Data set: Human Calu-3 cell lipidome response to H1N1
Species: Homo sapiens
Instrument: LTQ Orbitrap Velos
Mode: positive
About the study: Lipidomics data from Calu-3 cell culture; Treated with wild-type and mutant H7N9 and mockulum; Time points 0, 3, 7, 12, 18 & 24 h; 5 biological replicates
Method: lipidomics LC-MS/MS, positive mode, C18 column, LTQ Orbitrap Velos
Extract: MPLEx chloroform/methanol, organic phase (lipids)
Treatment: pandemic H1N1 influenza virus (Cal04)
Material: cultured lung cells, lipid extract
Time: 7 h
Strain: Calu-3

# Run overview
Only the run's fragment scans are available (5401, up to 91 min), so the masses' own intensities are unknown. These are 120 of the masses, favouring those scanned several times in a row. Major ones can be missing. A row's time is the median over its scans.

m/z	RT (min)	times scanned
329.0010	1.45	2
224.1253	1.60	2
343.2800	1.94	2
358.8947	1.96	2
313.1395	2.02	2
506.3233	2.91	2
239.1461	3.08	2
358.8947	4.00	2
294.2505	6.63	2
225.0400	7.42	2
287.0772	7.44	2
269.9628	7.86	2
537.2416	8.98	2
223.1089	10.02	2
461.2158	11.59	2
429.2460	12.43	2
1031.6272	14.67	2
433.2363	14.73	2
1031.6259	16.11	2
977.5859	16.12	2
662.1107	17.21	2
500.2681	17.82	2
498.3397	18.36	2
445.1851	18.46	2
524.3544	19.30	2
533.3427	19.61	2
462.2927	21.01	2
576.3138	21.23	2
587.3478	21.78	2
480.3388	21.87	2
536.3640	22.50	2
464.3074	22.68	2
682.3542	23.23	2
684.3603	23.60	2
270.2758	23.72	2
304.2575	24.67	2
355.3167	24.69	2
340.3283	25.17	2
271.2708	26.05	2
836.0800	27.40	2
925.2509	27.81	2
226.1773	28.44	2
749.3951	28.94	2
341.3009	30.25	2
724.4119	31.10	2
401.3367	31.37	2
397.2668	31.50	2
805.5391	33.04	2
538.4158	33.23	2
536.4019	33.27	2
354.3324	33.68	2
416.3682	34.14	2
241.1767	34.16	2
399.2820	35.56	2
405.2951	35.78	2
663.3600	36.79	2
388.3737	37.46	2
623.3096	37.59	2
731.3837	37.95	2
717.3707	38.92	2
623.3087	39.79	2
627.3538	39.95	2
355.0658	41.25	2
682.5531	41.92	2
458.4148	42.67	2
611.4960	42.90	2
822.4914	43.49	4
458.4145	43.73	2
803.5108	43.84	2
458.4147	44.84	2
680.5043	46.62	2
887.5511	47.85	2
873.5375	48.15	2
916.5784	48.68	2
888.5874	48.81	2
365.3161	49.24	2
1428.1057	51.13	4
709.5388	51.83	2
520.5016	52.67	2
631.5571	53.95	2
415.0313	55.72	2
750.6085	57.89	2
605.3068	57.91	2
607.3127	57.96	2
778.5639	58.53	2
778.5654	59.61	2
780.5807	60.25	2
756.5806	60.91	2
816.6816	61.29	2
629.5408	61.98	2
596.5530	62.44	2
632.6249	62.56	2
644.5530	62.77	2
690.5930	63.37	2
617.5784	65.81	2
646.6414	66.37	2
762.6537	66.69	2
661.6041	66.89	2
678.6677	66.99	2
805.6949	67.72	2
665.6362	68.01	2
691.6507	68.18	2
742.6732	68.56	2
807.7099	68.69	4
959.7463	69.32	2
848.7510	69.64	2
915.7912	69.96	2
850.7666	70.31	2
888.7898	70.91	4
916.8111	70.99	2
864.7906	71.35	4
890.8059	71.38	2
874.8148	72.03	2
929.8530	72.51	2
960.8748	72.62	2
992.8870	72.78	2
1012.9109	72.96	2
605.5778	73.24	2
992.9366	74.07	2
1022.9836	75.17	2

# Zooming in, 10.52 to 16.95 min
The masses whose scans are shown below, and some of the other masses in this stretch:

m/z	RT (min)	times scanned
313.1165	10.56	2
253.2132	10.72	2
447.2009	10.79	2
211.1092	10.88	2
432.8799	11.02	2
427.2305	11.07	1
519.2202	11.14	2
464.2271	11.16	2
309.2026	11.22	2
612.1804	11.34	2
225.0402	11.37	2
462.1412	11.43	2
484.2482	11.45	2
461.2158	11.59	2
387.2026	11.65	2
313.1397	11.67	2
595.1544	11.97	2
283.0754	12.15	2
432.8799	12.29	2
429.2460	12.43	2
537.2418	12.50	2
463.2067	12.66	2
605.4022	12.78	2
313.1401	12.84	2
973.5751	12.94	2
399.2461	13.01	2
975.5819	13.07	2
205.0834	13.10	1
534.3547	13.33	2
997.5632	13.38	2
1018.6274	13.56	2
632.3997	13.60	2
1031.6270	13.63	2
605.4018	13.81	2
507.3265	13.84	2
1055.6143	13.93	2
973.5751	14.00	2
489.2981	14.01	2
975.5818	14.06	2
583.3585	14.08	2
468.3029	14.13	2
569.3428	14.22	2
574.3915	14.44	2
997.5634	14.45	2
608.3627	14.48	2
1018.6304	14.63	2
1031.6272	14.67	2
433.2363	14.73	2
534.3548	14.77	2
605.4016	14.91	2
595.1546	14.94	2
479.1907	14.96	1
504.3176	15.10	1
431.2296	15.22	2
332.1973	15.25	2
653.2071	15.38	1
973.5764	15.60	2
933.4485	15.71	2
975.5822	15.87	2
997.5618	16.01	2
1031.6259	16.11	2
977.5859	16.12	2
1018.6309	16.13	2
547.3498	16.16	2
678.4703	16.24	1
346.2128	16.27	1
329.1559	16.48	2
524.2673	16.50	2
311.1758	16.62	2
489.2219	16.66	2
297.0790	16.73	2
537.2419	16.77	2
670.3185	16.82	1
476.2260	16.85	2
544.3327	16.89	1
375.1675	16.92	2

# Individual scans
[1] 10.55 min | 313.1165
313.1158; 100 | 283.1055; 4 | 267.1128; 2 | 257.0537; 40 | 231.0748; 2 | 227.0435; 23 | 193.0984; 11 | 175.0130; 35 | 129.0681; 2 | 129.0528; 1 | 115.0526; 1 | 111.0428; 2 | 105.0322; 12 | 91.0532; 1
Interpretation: Mass differences fit C4H8 to 257.0537. Tentative formulas, best first: C15H18N2NaO4+, score 0.09.

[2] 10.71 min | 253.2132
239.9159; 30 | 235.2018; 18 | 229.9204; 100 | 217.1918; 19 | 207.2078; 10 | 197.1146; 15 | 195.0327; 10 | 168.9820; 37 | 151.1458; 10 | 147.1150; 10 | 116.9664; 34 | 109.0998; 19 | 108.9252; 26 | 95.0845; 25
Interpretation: Mass differences fit H2O to 235.2018, 2 H2O to 217.1918, CH2O2 to 207.2078.

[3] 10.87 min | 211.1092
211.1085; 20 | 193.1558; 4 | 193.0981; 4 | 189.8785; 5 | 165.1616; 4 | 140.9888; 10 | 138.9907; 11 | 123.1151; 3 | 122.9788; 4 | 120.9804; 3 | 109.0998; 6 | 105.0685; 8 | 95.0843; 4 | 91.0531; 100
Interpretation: Tentative composition C8H20O4P+. This spectrum alone may not be enough to confirm it.

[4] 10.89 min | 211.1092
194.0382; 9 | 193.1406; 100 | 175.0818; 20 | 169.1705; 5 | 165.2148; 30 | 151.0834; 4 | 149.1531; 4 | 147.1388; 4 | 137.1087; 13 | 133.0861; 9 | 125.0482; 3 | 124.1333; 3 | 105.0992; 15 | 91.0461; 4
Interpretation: Mass differences fit C2H2O3 to 137.1087. Small ions: 133.0861 C6H13O3+.

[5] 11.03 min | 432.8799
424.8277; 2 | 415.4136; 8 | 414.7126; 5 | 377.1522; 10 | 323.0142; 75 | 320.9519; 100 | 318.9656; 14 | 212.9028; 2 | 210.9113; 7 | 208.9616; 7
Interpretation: Reads as inorganic or metal-containing ion. A better scan would help confirm this. Estimated probability 0.76.

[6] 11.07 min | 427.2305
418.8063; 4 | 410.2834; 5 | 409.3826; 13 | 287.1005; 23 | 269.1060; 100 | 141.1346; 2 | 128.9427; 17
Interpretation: Tentative composition C20H36NaO8+. A better scan would help confirm this. Much of the strong signal is not assigned to this ion.

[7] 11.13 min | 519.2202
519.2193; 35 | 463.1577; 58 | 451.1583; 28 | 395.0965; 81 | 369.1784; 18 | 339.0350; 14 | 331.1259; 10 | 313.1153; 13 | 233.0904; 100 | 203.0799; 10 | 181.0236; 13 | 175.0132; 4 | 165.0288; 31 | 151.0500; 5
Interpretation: Mass differences fit C4H8 to 463.1577, C5H8 to 451.1583.

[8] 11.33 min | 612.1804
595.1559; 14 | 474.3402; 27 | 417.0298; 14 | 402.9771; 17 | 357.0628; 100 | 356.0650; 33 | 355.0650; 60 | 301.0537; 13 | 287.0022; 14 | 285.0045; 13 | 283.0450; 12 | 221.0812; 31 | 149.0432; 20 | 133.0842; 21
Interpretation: Reads as siloxane background ion. A better scan would help confirm this. Estimated probability 0.93.

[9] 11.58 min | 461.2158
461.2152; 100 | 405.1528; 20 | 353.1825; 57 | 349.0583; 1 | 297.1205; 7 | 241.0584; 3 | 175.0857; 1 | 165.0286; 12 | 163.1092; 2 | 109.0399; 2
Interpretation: Mass differences fit C4H8 to 405.1528. Tentative formulas, best first: C19H34N4O7P+, score 0.13.

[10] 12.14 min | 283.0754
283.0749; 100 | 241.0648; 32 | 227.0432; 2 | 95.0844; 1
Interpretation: Mass differences fit C2H2O to 241.0648. Tentative formulas, best first: C20H11O2+, score 0.25.

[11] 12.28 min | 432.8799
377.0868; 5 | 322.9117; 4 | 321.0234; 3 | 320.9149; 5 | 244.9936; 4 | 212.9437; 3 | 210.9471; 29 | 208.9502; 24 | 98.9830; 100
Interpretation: Reads as inorganic or metal-containing ion. Estimated probability 0.80.

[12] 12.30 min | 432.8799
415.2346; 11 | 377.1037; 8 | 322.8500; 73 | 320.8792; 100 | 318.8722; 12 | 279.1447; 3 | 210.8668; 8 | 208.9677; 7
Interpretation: Reads as inorganic or metal-containing ion. Estimated probability 0.80.

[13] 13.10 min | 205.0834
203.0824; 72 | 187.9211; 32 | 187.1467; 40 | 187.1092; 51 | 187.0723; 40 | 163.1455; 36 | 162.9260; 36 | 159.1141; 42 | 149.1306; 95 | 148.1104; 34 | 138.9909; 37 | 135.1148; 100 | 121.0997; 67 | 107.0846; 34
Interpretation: Mass differences fit H2O to 187.0723. Small ions: 107.0846 C8H11+.

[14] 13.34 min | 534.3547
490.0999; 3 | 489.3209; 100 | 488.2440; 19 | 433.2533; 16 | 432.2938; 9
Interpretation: Tentative formulas, best first: C25H54NNaO7P+, score 0.16; C27H53NO7P+, score 0.16.

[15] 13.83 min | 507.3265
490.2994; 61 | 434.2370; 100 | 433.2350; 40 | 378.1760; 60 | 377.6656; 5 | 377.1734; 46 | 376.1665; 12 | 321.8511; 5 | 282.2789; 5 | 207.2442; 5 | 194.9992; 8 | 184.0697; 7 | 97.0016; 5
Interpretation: Mass differences fit NH3 to 490.2994. Tentative formulas, best first: C24H47N2O9+, score 0.58. The first would be C24H43NO9 as [M+NH4]+.

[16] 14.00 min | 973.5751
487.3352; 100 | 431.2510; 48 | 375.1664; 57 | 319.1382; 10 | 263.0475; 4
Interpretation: Tentative composition C54H82N2NaO12+. A better scan would help confirm this. Estimated probability 0.69.

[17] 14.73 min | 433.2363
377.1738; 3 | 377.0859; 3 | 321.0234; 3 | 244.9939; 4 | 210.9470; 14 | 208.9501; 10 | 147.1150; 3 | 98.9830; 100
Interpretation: Tentative formulas, best first: C24H34KN4O+, score 0.76. The first would be C24H34N4O as [M+K]+.

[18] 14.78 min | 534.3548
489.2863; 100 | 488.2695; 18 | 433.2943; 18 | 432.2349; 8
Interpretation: Tentative formulas, best first: C27H53NO7P+, score 0.26.

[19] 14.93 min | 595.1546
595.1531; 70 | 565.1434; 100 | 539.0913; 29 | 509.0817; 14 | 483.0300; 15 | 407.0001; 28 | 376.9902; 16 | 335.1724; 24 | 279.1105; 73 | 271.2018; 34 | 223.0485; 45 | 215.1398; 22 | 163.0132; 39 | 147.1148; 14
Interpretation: Mass differences fit CH2O to 565.1434, C4H8 to 539.0913.

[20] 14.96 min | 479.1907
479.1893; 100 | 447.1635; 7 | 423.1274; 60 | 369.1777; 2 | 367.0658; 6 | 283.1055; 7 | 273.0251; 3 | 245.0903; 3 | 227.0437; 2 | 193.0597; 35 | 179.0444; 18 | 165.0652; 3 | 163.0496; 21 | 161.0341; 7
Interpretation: Mass differences fit CH4O to 447.1635, C4H8 to 423.1274.

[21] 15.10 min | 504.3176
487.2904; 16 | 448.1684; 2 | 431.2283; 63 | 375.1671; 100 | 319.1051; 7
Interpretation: Mass differences fit NH3 to 487.2904.

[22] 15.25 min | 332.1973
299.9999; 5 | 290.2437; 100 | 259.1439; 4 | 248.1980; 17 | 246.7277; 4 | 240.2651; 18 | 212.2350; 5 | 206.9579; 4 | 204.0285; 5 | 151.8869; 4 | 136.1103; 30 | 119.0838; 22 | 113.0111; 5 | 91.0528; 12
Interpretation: Tentative composition C18H26N3O3+. This spectrum alone may not be enough to confirm it.

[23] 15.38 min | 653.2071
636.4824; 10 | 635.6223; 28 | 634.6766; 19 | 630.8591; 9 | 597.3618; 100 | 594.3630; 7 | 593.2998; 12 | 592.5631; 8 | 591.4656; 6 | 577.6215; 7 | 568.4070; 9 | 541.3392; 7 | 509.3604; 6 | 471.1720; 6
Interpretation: Tentative composition C30H37O16+. Much of the strong signal is not assigned to this ion.

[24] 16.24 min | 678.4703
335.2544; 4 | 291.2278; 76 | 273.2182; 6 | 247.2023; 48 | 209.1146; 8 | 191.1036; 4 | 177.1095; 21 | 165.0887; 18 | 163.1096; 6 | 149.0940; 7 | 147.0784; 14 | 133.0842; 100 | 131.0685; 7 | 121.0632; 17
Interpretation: Tentative composition C35H69NO9P+. This spectrum alone may not be enough to confirm it. Much of the strong signal is not assigned to this ion.

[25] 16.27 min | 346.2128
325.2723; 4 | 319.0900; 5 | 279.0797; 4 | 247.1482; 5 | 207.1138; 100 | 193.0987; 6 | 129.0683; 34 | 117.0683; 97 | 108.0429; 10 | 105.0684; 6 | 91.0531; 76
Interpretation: Tentative composition C19H28N3O3+.

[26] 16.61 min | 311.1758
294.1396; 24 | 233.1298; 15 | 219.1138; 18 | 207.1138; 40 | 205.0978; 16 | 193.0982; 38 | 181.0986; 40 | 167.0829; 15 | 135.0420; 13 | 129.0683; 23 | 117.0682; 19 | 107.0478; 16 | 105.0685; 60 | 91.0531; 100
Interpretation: Mass differences fit C6H6 to 233.1298. Tentative composition C19H23N2O2+. A better scan would help confirm this.

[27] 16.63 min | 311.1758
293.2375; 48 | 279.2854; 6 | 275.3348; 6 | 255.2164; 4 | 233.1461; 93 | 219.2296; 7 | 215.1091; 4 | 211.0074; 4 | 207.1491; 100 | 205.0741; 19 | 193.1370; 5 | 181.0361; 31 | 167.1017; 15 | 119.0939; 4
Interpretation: Tentative composition C19H23N2O2+. Much of the strong signal is not assigned to this ion.

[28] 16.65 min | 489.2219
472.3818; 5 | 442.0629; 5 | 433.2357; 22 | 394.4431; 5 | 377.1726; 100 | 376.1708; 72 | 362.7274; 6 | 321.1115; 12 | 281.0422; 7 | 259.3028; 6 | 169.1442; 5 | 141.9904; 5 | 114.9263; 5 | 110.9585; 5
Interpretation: Tentative formulas, best first: C21H39NaO9P+, score 0.21.

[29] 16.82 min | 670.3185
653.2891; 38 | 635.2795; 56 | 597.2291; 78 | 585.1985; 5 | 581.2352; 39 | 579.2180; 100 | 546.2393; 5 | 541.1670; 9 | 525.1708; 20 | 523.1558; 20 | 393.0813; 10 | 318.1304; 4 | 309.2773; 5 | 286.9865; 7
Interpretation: Mass differences fit NH3 to 653.2891, H2O + NH3 to 635.2795.

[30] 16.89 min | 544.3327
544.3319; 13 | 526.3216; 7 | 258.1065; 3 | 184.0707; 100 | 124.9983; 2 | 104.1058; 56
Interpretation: Unassigned.

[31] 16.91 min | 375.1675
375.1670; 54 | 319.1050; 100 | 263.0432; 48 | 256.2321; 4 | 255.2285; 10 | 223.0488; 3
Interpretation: Mass differences fit C4H8 to 319.1050. Tentative formulas, best first: C16H28N2O6P+, score 0.28.

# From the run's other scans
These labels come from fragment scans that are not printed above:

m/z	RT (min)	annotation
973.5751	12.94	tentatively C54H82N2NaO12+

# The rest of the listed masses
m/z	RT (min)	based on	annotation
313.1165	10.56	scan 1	unknown
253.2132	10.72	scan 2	unknown
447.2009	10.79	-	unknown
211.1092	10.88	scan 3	tentatively C8H20O4P+
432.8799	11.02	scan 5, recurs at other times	probably an inorganic or metal-containing ion (perhaps background, or a peak's tail)
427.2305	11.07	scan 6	tentatively C20H36NaO8+ (the spectrum may be mixed)
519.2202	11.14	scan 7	unknown
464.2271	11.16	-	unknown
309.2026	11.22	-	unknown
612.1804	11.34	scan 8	probably a siloxane background ion
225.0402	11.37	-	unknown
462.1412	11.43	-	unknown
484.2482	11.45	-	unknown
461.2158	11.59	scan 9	unknown
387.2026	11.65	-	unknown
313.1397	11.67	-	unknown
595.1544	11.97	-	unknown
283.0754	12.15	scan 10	unknown
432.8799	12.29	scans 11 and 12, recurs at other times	probably an inorganic or metal-containing ion (perhaps background, or a peak's tail)
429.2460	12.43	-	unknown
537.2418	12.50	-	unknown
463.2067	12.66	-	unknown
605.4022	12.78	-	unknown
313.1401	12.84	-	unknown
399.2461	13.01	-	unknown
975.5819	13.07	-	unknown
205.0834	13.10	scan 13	unknown
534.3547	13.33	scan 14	unknown
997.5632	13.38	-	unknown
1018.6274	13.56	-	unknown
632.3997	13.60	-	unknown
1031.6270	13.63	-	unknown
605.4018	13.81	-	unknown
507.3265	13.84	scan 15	unknown
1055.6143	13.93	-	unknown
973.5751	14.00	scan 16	tentatively C54H82N2NaO12+
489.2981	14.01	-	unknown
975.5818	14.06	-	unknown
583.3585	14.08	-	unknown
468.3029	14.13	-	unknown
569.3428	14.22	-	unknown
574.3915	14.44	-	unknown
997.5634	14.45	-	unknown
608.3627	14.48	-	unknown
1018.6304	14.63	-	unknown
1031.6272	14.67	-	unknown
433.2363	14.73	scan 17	unknown
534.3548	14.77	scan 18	unknown
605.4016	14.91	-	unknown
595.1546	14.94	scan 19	unknown
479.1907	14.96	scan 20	unknown
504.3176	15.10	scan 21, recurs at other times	unknown (perhaps background, or a peak's tail)
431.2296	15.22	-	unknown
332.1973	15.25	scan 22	tentatively C18H26N3O3+
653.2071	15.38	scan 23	tentatively C30H37O16+ (the spectrum may be mixed)
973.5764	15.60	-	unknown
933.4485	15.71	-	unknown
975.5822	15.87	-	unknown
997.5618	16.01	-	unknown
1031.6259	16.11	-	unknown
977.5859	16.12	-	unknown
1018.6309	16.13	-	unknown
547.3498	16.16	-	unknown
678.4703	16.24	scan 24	tentatively C35H69NO9P+ (the spectrum may be mixed)
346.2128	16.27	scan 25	tentatively C19H28N3O3+
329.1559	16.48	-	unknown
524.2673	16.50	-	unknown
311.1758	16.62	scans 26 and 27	tentatively C19H23N2O2+
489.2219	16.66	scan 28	unknown
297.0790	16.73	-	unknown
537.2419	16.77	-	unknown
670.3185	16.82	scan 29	unknown
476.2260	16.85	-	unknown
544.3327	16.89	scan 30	unknown
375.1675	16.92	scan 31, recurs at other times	unknown (perhaps background, or a peak's tail)